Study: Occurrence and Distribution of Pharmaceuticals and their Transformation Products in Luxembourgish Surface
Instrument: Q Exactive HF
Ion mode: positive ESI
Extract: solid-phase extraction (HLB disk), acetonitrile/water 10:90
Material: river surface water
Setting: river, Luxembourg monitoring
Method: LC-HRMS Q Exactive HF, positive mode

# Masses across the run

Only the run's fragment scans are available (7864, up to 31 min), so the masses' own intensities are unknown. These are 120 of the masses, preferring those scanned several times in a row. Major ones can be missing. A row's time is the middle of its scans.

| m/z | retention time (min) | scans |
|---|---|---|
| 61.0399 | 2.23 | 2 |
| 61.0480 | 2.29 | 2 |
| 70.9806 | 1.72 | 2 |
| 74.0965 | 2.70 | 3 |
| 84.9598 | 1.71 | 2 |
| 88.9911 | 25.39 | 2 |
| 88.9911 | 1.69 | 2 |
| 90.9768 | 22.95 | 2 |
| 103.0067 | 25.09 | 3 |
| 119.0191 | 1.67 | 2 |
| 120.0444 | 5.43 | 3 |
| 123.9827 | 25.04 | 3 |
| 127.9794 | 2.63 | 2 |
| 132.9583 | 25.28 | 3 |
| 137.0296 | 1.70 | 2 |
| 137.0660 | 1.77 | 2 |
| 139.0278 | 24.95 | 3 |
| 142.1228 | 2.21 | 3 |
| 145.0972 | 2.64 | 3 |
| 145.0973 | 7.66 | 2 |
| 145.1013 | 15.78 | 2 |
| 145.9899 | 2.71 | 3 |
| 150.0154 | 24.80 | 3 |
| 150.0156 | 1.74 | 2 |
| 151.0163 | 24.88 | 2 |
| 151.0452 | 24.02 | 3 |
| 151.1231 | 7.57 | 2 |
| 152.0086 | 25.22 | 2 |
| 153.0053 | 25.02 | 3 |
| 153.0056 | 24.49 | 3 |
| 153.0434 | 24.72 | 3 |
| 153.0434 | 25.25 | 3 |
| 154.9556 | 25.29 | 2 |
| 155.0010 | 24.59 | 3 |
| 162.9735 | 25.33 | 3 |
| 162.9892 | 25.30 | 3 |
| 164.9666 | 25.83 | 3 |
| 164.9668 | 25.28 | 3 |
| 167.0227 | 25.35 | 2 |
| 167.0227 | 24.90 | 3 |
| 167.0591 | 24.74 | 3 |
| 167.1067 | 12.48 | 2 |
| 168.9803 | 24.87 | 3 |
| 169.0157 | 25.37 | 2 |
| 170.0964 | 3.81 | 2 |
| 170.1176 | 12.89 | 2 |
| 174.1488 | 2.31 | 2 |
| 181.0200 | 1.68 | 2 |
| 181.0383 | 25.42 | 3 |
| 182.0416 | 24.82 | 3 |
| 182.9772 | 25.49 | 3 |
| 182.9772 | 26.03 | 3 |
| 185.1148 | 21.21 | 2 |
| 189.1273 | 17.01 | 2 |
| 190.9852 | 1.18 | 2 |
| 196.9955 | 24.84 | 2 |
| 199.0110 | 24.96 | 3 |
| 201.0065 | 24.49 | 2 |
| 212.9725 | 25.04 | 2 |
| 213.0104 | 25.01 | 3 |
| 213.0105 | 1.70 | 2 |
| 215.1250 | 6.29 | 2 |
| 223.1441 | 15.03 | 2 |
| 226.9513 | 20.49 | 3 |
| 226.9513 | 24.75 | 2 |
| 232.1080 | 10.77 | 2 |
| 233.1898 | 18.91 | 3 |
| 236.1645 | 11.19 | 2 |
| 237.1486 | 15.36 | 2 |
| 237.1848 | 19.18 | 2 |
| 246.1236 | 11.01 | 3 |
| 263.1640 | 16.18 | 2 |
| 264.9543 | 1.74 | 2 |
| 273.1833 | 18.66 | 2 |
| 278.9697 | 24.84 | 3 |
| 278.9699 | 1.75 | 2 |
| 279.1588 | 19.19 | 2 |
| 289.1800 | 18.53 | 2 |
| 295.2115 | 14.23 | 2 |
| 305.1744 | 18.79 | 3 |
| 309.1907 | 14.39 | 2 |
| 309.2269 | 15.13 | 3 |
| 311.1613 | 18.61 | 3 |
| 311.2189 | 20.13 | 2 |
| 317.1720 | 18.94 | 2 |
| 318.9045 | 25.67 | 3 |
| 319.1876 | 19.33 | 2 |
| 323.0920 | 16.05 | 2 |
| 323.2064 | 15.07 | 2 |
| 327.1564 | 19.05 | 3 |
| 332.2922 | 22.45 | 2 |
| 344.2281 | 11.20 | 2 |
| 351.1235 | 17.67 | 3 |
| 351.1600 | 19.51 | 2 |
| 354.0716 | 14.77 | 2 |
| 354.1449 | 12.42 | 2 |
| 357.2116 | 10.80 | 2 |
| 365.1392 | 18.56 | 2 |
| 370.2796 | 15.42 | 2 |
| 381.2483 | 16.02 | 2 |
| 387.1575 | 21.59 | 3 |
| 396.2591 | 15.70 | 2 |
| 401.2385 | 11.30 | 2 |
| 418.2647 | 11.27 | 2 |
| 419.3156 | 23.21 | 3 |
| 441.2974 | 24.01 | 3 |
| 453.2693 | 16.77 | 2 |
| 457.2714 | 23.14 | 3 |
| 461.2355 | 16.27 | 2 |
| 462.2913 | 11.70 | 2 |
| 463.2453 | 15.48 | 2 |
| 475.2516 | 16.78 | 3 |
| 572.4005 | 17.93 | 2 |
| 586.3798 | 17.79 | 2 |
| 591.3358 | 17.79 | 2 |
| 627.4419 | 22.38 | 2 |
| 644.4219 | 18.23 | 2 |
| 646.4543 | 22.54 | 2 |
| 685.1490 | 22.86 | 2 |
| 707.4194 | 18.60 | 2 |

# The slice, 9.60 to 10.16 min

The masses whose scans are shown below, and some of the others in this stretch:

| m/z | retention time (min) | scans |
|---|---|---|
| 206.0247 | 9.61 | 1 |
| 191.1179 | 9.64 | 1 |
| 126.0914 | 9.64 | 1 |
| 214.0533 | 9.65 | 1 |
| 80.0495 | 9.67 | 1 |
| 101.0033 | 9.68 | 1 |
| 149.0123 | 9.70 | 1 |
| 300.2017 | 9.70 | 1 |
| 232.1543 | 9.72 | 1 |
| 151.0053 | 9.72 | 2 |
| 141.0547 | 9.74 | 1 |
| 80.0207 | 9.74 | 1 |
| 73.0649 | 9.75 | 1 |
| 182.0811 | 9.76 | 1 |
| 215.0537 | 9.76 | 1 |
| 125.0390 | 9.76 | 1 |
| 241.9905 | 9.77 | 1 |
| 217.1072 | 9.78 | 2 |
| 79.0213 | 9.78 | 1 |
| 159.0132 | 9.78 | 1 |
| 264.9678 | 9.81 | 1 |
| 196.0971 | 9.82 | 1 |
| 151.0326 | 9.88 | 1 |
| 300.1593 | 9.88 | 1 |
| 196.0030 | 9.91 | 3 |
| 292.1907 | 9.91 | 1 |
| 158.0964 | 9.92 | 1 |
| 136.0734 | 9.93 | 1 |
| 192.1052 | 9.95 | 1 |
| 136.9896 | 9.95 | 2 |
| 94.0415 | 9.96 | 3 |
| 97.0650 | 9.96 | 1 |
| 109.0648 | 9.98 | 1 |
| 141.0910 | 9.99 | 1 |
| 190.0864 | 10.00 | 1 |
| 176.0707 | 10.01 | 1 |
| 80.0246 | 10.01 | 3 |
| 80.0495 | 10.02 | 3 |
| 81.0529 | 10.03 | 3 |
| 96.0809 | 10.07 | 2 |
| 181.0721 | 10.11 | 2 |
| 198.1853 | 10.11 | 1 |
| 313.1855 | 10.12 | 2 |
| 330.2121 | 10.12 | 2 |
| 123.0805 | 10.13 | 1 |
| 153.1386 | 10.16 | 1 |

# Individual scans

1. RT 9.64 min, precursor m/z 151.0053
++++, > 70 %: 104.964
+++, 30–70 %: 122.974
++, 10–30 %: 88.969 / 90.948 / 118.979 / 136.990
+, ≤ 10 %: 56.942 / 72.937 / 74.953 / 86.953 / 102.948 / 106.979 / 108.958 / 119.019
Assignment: Reads as inorganic or metal-containing ion.

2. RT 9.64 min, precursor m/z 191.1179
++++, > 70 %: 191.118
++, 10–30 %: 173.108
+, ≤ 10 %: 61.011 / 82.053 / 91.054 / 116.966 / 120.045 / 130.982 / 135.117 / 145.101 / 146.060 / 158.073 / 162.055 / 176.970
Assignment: Likely formula C11H14N2O ([M+H]+, ion C11H15N2O+).
Assigned peaks: 91.054: C7H7+; 120.045: C7H6NO+; 135.117: C10H15+; 146.060: C9H8NO+; 173.108: C11H13N2+; 191.118: C11H15N2O+ precursor

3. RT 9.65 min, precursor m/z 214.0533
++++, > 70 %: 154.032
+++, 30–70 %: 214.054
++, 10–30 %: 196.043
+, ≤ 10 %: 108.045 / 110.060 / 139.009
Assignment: [M+H]+ of C9H11NO3S; best candidate, uncertain: N-(4-hydroxy-3-methylsulfinylphenyl)acetamide, CC(=O)Nc1ccc(O)c(S(C)=O)c1.
Possible structures for C9H11NO3S [M+H]+ (probability): N-(4-hydroxy-3-methylsulfinylphenyl)acetamide, CC(=O)Nc1ccc(O)c(S(C)=O)c1: 66%; something else: 34%
Assigned peaks: 108.045: C6H6NO+; 110.060: C6H8NO+; 154.032: C7H8NOS+; 196.043: C9H10NO2S+; 214.054: C9H12NO3S+ precursor

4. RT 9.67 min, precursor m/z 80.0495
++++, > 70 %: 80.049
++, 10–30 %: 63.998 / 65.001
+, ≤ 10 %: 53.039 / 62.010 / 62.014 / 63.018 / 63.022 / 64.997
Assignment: Tentative composition C5H6N+.

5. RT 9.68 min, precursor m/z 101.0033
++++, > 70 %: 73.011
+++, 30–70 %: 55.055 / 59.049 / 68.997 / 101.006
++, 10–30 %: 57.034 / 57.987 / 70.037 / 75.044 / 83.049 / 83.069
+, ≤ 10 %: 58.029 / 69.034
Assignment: Ion formula C2H6NaOS+; adduct and structure open. This ion alone may not settle the call.

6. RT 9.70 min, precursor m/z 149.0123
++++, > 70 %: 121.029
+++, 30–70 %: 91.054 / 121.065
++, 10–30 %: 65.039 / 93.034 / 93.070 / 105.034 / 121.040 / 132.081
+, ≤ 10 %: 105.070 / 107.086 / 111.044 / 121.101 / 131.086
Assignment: No formula scored well. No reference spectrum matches.

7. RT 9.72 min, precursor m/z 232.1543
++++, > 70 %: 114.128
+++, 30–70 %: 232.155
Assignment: Ion formula C11H22NO4+; adduct and structure open. Likely class: Carboxylic acids and derivatives.
Assigned peaks: 114.128: C7H16N+; 232.155: C11H22NO4+ precursor

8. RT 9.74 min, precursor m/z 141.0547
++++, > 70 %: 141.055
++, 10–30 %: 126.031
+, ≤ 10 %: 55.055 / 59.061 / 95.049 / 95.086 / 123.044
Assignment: Likely formula C7H8O3 ([M+H]+, ion C7H9O3+). Likely class: Pyrans.
Possible structures for C7H8O3 [M+H]+ (probability): Ethyl maltol, CCc1occc(=O)c1O: 38%; 3-ethyl-5-hydroxypyran-4-one, CCc1cocc(O)c1=O: 9%; 2,6-dihydroxy-4-methylcyclohexa-2,5-dien-1-one, CC1C=C(O)C(=O)C(O)=C1: 5%; 3-Methoxycatechol, COc1cccc(O)c1O: 4%; something else: 44%
Assigned peaks: 55.055: C4H7+; 95.049: C6H7O+; 126.031: C6H6O3+•; 141.055: C7H9O3+ precursor

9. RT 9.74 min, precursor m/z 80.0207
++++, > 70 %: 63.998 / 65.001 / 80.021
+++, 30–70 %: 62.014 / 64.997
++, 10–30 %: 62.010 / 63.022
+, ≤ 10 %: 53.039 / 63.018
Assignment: Mass differences fit H2O to 62.010. No formula scored well. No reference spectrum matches.

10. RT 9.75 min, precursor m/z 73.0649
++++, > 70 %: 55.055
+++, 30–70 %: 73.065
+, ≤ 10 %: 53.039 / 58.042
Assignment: Likely formula C4H8O ([M+H]+, ion C4H9O+). Likely class: Organooxygen compounds.
Possible structures for C4H8O [M+H]+ (probability): Butanone, CCC(C)=O: 47%; 2-methylpropanal, CC(C)C=O: 11%; something else: 42%
Assigned peaks: 55.055: C4H7+; 73.065: C4H9O+ precursor

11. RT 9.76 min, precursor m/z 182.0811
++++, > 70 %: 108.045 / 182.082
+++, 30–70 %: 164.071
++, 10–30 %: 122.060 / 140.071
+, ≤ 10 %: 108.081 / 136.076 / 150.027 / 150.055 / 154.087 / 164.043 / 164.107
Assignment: Likely formula C9H11NO3 ([M+H]+, ion C9H12NO3+).
Possible structures for C9H11NO3 [M+H]+ (probability): N-(4-hydroxy-3-methoxyphenyl)acetamide, COc1cc(NC(C)=O)ccc1O: 52%; N-(3-hydroxy-4-methoxyphenyl)acetamide, COc1ccc(NC(C)=O)cc1O: 9%; something else: 39%
Assigned peaks: 108.045: C6H6NO+; 122.060: C7H8NO+; 136.076: C8H10NO+; 140.071: C7H10NO2+; 150.055: C8H8NO2+; 154.087: C8H12NO2+; 164.071: C9H10NO2+; 182.082: C9H12NO3+ precursor

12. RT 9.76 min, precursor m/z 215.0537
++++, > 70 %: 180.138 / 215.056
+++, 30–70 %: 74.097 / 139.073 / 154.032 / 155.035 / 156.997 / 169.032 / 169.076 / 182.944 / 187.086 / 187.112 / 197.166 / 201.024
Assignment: No formula scored well. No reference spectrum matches.

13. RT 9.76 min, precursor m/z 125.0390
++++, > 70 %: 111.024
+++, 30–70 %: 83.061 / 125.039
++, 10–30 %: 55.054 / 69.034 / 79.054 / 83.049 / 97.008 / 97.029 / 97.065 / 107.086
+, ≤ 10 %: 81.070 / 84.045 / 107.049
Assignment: Mass differences fit C2H4 to 97.008. No formula scored well. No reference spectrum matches.

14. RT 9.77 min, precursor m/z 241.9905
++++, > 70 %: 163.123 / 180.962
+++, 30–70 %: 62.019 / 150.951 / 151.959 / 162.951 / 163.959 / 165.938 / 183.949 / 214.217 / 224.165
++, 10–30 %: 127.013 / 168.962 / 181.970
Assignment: Reads as inorganic or metal-containing ion.

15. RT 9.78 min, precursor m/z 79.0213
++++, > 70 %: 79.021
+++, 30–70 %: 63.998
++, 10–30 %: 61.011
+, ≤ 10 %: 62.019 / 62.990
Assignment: [M+H]+ of C2H6OS: Dimethyl sulfoxide, C[S+](C)[O-].
Possible structures for C2H6OS [M+H]+ (probability): Dimethyl sulfoxide, C[S+](C)[O-]: 90%; something else: 10%
Assigned peaks: 61.011: C2H5S+; 79.021: C2H7OS+ precursor

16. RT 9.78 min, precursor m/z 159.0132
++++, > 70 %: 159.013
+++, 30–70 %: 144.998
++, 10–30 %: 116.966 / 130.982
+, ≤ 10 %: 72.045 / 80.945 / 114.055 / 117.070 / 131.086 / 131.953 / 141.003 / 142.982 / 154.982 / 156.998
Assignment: Mass differences fit C2H4 to 130.982, C3H6 to 116.966. No formula scored well. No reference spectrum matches.

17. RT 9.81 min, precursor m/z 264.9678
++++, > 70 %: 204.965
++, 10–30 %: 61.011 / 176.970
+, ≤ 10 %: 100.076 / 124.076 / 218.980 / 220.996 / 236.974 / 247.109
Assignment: Reads as inorganic or metal-containing ion.

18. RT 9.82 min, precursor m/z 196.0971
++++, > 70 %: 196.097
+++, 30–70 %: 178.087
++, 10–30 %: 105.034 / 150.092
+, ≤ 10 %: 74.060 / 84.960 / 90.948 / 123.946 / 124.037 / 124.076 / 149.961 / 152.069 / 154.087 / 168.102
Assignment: Ion formula C10H14NO3+; adduct and structure open.
Assigned peaks: 74.060: C3H8NO+; 105.034: C7H5O+; 124.076: C7H10NO+; 150.092: C9H12NO+; 154.087: C8H12NO2+; 168.102: C9H14NO2+; 178.087: C10H12NO2+; 196.097: C10H14NO3+ precursor

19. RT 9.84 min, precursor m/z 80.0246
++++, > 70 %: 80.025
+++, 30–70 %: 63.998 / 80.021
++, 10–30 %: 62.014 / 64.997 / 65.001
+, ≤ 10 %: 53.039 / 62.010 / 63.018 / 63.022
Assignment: Ion formula C2H7OS+; adduct and structure open. What was isolated is the M+1 isotope of that ion.

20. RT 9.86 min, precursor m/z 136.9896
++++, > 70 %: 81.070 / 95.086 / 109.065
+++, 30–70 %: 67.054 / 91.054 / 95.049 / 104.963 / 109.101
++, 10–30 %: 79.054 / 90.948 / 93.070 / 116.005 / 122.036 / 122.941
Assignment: Mass differences fit CH4O to 104.963, C2H6O to 90.948. No formula scored well. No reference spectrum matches.

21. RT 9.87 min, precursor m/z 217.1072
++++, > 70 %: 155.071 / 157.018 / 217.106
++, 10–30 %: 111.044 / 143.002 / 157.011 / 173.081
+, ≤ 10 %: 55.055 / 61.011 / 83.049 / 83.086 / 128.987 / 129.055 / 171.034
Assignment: By mass alone: 173.081 C8H13O4+, 155.071 C8H11O3+, 129.055 C6H9O3+, 111.044 C6H7O2+, 83.049 C5H7O+. No formula scored well. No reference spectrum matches.

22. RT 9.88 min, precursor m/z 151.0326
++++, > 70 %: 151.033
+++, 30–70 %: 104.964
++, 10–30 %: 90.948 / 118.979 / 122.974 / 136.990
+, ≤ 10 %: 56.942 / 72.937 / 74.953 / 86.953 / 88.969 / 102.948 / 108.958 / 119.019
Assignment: Reads as inorganic or metal-containing ion.

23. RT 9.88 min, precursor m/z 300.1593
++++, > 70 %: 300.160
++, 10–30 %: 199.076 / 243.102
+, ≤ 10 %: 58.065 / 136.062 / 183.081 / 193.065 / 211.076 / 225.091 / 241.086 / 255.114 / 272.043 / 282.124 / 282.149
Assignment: Likely formula C18H21NO3 ([M+H]+, ion C18H22NO3+). Likely class: Morphinans.
Possible structures for C18H21NO3 [M+H]+ (probability): Codeine, COc1ccc2c3c1OC1C(O)C=CC4C(C2)N(C)CCC341: 27%; COC1=CCC2C3Cc4ccc(O)c5c4C2(CCN3C)C1O5: 13%; COc1ccc2c3c1OC1C(O)C=CC4C(C)N(C)C2CC341: 12%; COc1cc2c(c3c1O3)CC1C3C=CC(O)CC23CCN1C: 9%; Pseudocodeine, COc1ccc2c3c1OC1C=CC(O)C4C(C2)N(C)CCC314: 8%; something else: 31%
Assigned peaks: 58.065: C3H8N+; 183.081: C13H11O+; 199.076: C13H11O2+; 211.076: C14H11O2+; 225.091: C15H13O2+; 241.086: C15H13O3+; 243.102: C15H15O3+; 282.149: C18H20NO2+; 300.160: C18H22NO3+ precursor

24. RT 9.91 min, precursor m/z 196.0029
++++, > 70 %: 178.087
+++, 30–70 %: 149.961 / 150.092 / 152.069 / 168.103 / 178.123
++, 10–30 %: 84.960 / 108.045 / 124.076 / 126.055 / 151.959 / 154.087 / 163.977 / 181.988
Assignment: Likely iron adduct ion: FeC4H12O5+. This scan alone may not settle the call.

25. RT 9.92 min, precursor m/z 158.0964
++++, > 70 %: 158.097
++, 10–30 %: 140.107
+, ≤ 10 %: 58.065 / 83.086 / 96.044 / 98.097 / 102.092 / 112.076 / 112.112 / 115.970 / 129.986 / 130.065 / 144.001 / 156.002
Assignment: Tentative composition C11H12N+. This scan alone may not settle the call.

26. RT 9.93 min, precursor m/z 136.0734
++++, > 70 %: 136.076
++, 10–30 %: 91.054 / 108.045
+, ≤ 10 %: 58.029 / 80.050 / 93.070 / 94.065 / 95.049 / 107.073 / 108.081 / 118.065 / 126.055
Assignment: By mass alone: 94.065 C6H8N+, 80.050 C5H6N+, 58.029 C2H4NO+. No formula scored well. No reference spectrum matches.

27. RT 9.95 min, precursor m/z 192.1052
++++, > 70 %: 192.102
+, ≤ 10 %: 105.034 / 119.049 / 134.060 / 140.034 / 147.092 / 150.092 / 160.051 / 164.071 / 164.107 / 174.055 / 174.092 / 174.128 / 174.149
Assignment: No formula scored well. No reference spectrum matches.

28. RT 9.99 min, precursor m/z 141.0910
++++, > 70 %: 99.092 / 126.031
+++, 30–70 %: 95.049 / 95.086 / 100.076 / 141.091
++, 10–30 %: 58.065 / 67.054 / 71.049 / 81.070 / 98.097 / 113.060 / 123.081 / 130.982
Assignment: Ion formula C8H13O2+; adduct and structure open.

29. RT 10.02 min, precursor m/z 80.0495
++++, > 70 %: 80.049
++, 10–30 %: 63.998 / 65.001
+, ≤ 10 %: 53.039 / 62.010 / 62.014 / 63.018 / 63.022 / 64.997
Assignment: Tentative composition C5H6N+.

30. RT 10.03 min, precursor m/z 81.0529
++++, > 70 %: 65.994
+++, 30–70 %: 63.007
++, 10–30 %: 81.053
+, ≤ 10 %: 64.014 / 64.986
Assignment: Tentative composition C5H6N+. What was isolated is the M+1 isotope of that ion.

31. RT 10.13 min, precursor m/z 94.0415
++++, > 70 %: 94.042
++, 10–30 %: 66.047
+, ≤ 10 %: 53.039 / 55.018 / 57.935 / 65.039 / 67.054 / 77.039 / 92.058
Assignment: Mass differences fit CO to 66.047. By mass alone: 65.039 C5H5+, 53.039 C4H5+. No formula scored well. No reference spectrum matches.

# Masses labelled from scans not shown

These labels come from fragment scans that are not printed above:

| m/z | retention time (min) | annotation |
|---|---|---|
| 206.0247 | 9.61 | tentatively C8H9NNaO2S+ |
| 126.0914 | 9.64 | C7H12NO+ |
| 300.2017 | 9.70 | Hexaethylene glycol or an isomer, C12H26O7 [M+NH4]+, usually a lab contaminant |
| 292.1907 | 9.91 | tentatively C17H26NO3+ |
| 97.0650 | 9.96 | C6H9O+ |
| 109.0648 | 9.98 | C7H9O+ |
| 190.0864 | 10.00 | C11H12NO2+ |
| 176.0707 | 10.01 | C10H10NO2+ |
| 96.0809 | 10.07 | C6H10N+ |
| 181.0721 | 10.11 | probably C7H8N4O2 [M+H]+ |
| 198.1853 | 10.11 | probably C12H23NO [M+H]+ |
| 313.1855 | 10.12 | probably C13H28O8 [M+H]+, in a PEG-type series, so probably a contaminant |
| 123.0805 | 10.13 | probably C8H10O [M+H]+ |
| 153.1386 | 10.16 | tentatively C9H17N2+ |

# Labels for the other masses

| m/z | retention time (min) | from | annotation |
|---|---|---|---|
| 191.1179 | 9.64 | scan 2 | probably C11H14N2O [M+H]+ |
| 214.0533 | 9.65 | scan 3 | tentatively N-(4-hydroxy-3-methylsulfinylphenyl)acetamide, C9H11NO3S [M+H]+ |
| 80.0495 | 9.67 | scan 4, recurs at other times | tentatively C5H6N+ (perhaps background, or a peak's tail) |
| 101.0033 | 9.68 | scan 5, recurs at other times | probably C2H6NaOS+ (perhaps background, or a peak's tail) |
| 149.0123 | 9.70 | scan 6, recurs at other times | unknown (perhaps background, or a peak's tail) |
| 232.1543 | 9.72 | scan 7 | C11H22NO4+ |
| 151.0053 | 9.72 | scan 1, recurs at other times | probably an inorganic or metal-containing ion (perhaps background, or a peak's tail) |
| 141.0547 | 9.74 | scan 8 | probably C7H8O3 [M+H]+ |
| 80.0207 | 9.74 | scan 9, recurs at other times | unknown (perhaps background, or a peak's tail) |
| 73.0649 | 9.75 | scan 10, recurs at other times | probably C4H8O [M+H]+ (perhaps background, or a peak's tail) |
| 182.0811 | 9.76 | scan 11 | probably C9H11NO3 [M+H]+ |
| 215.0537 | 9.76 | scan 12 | unknown |
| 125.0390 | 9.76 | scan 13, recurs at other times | unknown (perhaps background, or a peak's tail) |
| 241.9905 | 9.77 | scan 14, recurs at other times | probably an inorganic or metal-containing ion (perhaps background, or a peak's tail) |
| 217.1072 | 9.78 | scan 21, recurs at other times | unknown (perhaps background, or a peak's tail) |
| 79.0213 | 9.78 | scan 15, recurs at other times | Dimethyl sulfoxide, C2H6OS [M+H]+, usually a lab contaminant (perhaps background, or a peak's tail) |
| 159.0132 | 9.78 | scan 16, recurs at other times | unknown (perhaps background, or a peak's tail) |
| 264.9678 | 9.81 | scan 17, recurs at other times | probably an inorganic or metal-containing ion (perhaps background, or a peak's tail) |
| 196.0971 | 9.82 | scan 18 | C10H14NO3+ |
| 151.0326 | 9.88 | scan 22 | probably an inorganic or metal-containing ion |
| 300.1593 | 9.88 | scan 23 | probably C18H21NO3 [M+H]+ |
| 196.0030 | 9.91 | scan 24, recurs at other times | probably an iron adduct ion (perhaps background, or a peak's tail) |
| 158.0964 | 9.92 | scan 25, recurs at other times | tentatively C11H12N+ (perhaps background, or a peak's tail) |
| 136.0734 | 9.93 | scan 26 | unknown |
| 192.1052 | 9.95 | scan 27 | unknown |
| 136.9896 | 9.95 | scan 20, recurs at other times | unknown (perhaps background, or a peak's tail) |
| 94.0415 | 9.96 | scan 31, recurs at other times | unknown (perhaps background, or a peak's tail) |
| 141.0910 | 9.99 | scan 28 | probably C8H13O2+ |
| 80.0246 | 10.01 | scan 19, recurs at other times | perhaps an isotope peak of C2H7OS+ (perhaps background, or a peak's tail) |
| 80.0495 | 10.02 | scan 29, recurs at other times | tentatively C5H6N+ (perhaps background, or a peak's tail) |
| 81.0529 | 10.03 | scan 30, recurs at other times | perhaps an isotope peak of C5H6N+ (perhaps background, or a peak's tail) |
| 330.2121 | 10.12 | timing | probably [M+NH4]+ of the molecule that gives 313.1855 (C13H28O8), in a PEG-type series, so probably a contaminant |

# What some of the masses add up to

- At 10.12 min, 2 masses probably come from one molecule, C13H28O8, in a PEG-type series, so probably a contaminant: 313.1855 [M+H]+ and 330.2121 [M+NH4]+.